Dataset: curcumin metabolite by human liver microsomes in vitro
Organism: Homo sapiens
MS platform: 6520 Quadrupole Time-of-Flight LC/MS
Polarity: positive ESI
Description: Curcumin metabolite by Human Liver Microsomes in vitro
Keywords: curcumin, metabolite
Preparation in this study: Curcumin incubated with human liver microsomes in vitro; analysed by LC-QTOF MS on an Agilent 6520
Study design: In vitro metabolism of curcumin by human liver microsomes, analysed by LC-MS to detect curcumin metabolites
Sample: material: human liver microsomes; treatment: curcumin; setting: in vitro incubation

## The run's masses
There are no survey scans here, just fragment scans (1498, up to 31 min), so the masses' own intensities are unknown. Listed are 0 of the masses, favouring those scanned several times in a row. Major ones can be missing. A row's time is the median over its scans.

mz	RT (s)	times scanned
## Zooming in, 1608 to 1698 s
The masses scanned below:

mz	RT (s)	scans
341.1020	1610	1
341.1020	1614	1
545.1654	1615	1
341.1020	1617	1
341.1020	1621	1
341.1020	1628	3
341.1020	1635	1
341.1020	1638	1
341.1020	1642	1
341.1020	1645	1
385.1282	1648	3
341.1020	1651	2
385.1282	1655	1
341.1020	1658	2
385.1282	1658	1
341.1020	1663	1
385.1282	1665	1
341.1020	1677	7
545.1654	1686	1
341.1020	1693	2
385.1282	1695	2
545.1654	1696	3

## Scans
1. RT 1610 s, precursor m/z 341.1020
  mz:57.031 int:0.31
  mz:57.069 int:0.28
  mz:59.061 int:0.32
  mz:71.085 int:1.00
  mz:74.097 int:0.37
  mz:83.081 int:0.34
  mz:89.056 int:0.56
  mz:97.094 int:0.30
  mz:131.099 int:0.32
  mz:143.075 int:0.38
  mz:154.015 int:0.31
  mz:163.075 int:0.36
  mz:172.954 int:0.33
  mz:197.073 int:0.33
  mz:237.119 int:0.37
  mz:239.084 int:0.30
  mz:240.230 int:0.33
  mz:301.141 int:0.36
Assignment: Fragments with one fitting formula: 74.097 C4H12N+, 71.085 C5H11+, 59.061 C2H7N2+, 57.069 C4H9+.

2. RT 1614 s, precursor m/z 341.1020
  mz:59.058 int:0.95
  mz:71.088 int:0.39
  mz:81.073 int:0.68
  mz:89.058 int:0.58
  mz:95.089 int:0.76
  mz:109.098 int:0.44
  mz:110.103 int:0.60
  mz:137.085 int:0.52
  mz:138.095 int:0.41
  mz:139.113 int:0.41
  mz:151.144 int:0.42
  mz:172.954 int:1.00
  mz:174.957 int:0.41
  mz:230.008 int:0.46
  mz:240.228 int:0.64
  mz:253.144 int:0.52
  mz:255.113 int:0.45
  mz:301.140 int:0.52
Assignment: Not annotated.

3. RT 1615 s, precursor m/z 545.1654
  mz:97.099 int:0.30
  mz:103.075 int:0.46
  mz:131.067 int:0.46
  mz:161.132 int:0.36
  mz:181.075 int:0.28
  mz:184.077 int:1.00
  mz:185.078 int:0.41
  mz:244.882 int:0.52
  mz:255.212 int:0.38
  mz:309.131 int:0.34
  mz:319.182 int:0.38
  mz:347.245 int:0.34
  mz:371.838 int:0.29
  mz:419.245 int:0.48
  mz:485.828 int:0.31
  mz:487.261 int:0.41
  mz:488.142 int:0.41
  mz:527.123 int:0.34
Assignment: Fragments with one fitting formula: 161.132 C12H17+, 103.075 C5H11O2+.

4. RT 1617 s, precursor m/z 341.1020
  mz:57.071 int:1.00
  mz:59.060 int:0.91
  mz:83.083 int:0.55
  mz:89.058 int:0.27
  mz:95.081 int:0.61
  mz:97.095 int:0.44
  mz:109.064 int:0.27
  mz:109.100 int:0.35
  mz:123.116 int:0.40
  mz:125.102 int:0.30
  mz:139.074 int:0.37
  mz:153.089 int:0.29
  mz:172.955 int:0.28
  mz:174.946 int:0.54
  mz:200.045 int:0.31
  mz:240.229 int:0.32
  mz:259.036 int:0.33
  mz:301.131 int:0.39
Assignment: Fragments with one fitting formula: 123.116 C9H15+, 59.060 C2H7N2+.

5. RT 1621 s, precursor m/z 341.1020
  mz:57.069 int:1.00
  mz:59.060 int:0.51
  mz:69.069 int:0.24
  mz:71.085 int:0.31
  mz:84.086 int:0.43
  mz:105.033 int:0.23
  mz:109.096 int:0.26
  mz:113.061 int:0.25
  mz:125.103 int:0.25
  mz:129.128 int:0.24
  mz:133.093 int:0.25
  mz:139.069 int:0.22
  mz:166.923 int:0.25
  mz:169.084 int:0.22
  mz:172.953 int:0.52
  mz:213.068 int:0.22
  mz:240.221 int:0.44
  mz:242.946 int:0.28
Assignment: Fragments with one fitting formula: 71.085 C5H11+, 69.069 C5H9+, 59.060 C2H7N2+, 57.069 C4H9+.

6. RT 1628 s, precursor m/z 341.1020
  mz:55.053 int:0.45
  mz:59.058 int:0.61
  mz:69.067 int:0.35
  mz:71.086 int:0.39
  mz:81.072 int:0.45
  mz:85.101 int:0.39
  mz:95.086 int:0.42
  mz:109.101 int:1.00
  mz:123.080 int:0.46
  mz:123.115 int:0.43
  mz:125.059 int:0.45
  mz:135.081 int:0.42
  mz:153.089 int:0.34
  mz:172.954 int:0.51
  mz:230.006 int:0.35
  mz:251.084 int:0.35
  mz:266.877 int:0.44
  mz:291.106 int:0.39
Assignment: Fragments with one fitting formula: 135.081 C9H11O+, 109.101 C8H13+, 95.086 C7H11+, 85.101 C6H13+, 71.086 C5H11+, 55.053 C4H7+.

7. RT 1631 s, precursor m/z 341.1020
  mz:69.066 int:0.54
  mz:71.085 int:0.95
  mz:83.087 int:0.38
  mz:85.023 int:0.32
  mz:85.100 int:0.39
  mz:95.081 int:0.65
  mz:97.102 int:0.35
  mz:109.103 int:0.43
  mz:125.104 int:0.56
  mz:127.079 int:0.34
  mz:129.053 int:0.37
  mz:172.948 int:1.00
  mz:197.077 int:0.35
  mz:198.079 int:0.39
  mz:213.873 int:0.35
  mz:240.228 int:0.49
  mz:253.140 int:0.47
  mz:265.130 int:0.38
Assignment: Fragments with one fitting formula: 71.085 C5H11+.

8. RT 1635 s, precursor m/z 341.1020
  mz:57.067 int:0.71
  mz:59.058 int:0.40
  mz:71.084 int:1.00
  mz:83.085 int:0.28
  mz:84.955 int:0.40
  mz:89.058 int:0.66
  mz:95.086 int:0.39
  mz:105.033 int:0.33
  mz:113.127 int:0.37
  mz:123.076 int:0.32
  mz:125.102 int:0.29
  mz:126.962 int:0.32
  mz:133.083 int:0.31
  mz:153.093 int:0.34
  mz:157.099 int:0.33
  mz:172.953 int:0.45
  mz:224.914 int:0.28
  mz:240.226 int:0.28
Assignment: Fragments with one fitting formula: 95.086 C7H11+, 83.085 C6H11+.

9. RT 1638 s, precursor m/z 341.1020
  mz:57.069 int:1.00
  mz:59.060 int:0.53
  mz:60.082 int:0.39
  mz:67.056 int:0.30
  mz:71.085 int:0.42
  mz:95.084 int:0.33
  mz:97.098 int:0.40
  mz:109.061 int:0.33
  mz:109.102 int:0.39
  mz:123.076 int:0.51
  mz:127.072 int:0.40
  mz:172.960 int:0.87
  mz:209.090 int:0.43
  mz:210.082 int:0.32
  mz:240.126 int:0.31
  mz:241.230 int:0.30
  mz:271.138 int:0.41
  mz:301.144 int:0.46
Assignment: Fragments with one fitting formula: 109.102 C8H13+, 71.085 C5H11+, 59.060 C2H7N2+, 57.069 C4H9+.

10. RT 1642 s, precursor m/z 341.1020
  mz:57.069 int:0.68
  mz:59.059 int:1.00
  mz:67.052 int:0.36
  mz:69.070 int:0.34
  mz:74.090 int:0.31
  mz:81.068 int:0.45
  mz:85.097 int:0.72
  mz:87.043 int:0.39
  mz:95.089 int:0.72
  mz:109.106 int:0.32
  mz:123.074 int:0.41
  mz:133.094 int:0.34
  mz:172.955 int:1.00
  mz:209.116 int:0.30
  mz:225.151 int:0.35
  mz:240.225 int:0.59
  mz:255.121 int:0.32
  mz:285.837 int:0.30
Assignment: Fragments with one fitting formula: 87.043 C4H7O2+, 69.070 C5H9+, 57.069 C4H9+.

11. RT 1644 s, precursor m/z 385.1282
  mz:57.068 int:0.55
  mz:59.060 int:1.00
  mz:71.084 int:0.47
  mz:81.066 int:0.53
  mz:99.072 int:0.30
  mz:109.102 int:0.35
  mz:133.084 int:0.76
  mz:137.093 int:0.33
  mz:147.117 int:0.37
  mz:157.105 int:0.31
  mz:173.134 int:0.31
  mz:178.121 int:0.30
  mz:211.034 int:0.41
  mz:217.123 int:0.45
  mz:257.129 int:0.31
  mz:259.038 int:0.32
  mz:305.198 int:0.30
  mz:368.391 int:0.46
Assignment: Best ion formula, uncertain: C21H21O7+. This scan alone may not settle the call. Much of the strong signal is not assigned to this ion.

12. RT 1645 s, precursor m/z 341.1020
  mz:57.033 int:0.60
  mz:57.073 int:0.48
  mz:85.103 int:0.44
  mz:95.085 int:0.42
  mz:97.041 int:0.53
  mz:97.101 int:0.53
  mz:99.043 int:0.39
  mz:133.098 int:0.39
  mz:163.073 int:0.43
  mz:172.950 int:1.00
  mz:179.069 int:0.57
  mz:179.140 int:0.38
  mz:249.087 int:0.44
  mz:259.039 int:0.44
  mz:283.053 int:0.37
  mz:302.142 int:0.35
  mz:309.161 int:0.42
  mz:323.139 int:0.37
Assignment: Fragments with one fitting formula: 97.101 C7H13+, 95.085 C7H11+, 57.033 C3H5O+.

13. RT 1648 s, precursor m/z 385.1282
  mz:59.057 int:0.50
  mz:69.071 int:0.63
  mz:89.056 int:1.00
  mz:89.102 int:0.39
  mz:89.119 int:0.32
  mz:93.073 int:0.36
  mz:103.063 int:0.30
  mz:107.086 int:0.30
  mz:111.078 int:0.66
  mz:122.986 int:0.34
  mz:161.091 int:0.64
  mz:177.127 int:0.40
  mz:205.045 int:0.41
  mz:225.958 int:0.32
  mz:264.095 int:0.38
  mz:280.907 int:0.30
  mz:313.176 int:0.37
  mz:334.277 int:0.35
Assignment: Best ion formula, uncertain: C21H21O7+. Much of the strong signal is not assigned to this ion.

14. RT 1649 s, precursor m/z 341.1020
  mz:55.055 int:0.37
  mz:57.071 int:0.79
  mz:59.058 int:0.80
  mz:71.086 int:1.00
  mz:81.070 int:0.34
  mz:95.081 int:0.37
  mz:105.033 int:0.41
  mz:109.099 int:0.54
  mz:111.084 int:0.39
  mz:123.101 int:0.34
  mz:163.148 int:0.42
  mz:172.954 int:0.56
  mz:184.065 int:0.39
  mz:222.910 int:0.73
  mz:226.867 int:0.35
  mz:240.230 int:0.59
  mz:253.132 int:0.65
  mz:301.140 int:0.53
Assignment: Best ion formula, uncertain: C19H17O6+. Much of the strong signal is not assigned to this ion.

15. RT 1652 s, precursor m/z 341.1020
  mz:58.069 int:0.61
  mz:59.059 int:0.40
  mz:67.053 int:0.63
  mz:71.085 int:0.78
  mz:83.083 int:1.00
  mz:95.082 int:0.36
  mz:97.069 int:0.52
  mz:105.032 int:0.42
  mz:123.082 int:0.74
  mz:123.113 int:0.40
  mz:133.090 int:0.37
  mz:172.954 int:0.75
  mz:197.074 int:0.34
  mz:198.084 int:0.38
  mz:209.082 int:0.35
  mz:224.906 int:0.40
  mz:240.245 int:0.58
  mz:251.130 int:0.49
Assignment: Fragments with one fitting formula: 71.085 C5H11+, 59.059 C2H7N2+.

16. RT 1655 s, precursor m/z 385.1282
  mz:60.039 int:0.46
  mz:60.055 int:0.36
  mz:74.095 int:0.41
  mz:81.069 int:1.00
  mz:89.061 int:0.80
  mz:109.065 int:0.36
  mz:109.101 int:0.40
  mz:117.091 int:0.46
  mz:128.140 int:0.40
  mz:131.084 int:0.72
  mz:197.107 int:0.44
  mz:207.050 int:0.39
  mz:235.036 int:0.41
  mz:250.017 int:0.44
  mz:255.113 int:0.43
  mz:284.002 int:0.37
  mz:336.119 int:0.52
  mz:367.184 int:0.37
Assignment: Best ion formula, uncertain: C21H21O7+. Much of the strong signal is not assigned to this ion.

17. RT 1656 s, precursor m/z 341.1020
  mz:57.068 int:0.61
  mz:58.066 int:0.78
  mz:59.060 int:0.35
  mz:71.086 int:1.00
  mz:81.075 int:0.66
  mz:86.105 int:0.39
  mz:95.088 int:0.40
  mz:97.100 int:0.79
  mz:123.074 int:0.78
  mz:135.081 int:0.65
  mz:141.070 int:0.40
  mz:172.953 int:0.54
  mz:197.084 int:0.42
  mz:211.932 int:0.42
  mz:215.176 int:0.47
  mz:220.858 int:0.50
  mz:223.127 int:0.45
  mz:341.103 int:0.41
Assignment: Fragments with one fitting formula: 141.070 C11H9+, 71.086 C5H11+, 59.060 C2H7N2+, 58.066 C3H8N+.

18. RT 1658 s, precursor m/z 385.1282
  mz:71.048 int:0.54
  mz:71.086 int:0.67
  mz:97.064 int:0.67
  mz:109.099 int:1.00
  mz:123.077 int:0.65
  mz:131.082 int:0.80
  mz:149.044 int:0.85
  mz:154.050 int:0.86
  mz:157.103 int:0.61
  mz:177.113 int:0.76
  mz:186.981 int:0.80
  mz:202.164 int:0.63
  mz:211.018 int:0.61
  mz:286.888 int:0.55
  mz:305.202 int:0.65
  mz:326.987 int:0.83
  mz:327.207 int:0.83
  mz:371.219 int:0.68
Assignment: Best ion formula, uncertain: C21H21O7+. This scan alone may not settle the call. Much of the strong signal is not assigned to this ion.

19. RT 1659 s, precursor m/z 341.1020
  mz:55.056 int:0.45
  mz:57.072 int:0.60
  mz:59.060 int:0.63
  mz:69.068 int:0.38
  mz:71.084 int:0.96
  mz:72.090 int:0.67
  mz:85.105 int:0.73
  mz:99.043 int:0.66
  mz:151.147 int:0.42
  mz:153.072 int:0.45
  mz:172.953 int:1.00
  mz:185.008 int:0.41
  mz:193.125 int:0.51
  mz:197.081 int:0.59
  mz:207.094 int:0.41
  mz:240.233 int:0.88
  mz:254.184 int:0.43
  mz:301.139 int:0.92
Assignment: Fragments with one fitting formula: 71.084 C5H11+, 59.060 C2H7N2+.

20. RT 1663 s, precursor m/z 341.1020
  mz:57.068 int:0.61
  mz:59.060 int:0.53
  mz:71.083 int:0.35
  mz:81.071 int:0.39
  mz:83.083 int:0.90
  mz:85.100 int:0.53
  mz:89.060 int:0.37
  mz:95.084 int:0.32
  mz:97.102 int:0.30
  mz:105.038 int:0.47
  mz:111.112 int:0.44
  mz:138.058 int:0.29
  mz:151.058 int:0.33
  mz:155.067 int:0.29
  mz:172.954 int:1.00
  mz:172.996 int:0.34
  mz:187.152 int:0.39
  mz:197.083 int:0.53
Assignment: Fragments with one fitting formula: 97.102 C7H13+, 89.060 C4H9O2+, 85.100 C6H13+, 59.060 C2H7N2+. Commonly read as 89.060 (polyethylene glycol unit), though other structures fit.

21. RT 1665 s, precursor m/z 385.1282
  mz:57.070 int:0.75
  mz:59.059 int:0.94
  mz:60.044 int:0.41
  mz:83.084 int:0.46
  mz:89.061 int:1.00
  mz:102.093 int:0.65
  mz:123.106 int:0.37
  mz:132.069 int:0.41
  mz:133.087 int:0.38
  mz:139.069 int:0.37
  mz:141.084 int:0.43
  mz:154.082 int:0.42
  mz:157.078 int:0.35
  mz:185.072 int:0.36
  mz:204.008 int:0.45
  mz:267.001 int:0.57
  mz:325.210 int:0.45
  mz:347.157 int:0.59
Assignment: Best ion formula, uncertain: C21H21O7+. This scan alone may not settle the call. Much of the strong signal is not assigned to this ion.

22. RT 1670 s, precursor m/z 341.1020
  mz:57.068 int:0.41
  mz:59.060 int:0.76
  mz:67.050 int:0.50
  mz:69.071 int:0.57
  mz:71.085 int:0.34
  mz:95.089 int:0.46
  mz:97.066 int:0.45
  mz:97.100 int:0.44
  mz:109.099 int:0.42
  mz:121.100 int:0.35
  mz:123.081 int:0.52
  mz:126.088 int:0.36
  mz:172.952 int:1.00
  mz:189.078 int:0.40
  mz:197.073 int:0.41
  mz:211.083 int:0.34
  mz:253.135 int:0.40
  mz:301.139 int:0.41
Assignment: Fragments with one fitting formula: 121.100 C9H13+, 97.100 C7H13+, 71.085 C5H11+, 59.060 C2H7N2+.

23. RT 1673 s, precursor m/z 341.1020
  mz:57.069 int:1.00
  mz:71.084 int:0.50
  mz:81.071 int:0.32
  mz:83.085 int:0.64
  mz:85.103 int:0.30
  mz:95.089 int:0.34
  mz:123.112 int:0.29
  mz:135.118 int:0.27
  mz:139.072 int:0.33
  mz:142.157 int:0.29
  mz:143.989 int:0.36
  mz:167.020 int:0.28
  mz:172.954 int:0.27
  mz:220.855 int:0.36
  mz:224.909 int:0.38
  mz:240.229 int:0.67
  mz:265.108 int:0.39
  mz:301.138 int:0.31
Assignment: Best ion formula, uncertain: C19H17O6+. Much of the strong signal is not assigned to this ion.

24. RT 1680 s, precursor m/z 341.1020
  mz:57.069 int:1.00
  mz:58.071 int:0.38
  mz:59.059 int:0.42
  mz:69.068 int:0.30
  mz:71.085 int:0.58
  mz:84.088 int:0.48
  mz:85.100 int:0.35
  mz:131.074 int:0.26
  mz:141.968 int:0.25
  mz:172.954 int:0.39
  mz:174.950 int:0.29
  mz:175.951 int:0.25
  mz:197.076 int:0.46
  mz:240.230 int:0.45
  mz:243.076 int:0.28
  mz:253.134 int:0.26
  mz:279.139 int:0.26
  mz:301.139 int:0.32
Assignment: Best ion formula, uncertain: C19H17O6+. Much of the strong signal is not assigned to this ion.

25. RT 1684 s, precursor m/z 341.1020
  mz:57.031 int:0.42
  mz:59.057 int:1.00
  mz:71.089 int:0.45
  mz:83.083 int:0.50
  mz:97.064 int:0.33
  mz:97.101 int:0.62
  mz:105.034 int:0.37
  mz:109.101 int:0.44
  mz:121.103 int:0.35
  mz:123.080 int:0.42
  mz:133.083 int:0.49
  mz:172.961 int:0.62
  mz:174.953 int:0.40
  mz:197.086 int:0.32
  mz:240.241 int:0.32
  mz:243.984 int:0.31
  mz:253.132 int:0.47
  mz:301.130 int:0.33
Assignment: Fragments with one fitting formula: 123.080 C8H11O+, 109.101 C8H13+, 97.101 C7H13+.

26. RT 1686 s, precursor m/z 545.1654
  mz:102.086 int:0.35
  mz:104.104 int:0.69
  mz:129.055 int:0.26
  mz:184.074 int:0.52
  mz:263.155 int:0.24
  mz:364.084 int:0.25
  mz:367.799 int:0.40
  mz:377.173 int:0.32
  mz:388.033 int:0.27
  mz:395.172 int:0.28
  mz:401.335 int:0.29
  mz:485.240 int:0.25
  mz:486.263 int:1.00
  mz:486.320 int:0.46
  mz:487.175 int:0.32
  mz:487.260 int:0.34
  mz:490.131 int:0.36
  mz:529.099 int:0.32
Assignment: Fragments with one fitting formula: 129.055 C6H9O3+.

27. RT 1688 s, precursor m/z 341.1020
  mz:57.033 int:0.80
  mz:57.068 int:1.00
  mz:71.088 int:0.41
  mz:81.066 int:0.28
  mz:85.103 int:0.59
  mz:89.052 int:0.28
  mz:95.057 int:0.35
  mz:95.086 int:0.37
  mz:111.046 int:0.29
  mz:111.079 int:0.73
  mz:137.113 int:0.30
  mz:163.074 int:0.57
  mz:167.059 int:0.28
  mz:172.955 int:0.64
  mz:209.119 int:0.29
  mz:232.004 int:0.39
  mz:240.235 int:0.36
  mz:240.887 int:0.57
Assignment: Fragments with one fitting formula: 57.033 C3H5O+.

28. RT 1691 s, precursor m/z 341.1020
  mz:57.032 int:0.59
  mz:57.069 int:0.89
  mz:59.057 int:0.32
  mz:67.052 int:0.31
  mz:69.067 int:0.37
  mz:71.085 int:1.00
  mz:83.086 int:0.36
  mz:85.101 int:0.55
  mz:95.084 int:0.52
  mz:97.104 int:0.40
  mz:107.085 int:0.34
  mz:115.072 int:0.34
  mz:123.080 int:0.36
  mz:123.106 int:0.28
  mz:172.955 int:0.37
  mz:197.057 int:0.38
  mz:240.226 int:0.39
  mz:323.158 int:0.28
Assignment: Fragments with one fitting formula: 107.085 C8H11+, 85.101 C6H13+, 83.086 C6H11+, 71.085 C5H11+, 57.069 C4H9+, 57.032 C3H5O+.

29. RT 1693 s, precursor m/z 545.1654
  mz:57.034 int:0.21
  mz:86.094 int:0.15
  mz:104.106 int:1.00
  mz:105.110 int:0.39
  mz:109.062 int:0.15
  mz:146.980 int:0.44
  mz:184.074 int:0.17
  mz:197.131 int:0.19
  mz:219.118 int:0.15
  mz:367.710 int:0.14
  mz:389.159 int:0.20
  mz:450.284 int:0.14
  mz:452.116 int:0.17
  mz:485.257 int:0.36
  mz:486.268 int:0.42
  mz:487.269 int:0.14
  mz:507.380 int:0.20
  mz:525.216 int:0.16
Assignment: Fragments with one fitting formula: 104.106 C5H14NO+, 57.034 C3H5O+. Commonly read as 104.106 (choline), though other structures fit.

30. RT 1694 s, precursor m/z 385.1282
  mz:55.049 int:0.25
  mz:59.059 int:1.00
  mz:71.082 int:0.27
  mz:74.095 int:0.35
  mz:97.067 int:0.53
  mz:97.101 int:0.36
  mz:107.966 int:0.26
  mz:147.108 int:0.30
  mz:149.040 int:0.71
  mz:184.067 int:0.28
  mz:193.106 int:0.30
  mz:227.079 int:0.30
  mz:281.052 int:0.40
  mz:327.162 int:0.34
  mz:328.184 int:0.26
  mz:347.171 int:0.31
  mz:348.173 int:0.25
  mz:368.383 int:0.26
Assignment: Fragments with one fitting formula: 97.101 C7H13+, 74.095 C4H12N+.

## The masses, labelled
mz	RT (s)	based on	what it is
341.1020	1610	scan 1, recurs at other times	unassigned (perhaps background, or a peak's tail)
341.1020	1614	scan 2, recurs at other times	unassigned (perhaps background, or a peak's tail)
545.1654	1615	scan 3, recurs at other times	unassigned (perhaps background, or a peak's tail)
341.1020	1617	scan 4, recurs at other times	unassigned (perhaps background, or a peak's tail)
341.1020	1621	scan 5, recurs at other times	unassigned (perhaps background, or a peak's tail)
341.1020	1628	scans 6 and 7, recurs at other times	unassigned (perhaps background, or a peak's tail)
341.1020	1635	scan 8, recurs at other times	unassigned (perhaps background, or a peak's tail)
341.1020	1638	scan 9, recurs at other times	unassigned (perhaps background, or a peak's tail)
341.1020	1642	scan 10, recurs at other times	unassigned (perhaps background, or a peak's tail)
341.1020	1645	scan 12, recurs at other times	unassigned (perhaps background, or a peak's tail)
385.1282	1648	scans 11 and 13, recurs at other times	tentatively C21H21O7+ (the spectrum may be mixed) (perhaps background, or a peak's tail)
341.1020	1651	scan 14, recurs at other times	tentatively C19H17O6+ (the spectrum may be mixed) (perhaps background, or a peak's tail)
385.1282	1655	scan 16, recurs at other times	tentatively C21H21O7+ (the spectrum may be mixed) (perhaps background, or a peak's tail)
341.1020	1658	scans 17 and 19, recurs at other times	unassigned (perhaps background, or a peak's tail)
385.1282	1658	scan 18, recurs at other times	tentatively C21H21O7+ (the spectrum may be mixed) (perhaps background, or a peak's tail)
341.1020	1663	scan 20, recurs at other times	unassigned (perhaps background, or a peak's tail)
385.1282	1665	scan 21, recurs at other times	tentatively C21H21O7+ (the spectrum may be mixed) (perhaps background, or a peak's tail)
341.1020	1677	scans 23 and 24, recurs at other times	tentatively C19H17O6+ (the spectrum may be mixed) (perhaps background, or a peak's tail)
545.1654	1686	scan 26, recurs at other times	unassigned (perhaps background, or a peak's tail)
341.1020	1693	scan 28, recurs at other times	unassigned (perhaps background, or a peak's tail)
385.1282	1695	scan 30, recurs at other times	unassigned (perhaps background, or a peak's tail)
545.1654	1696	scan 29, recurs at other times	unassigned (perhaps background, or a peak's tail)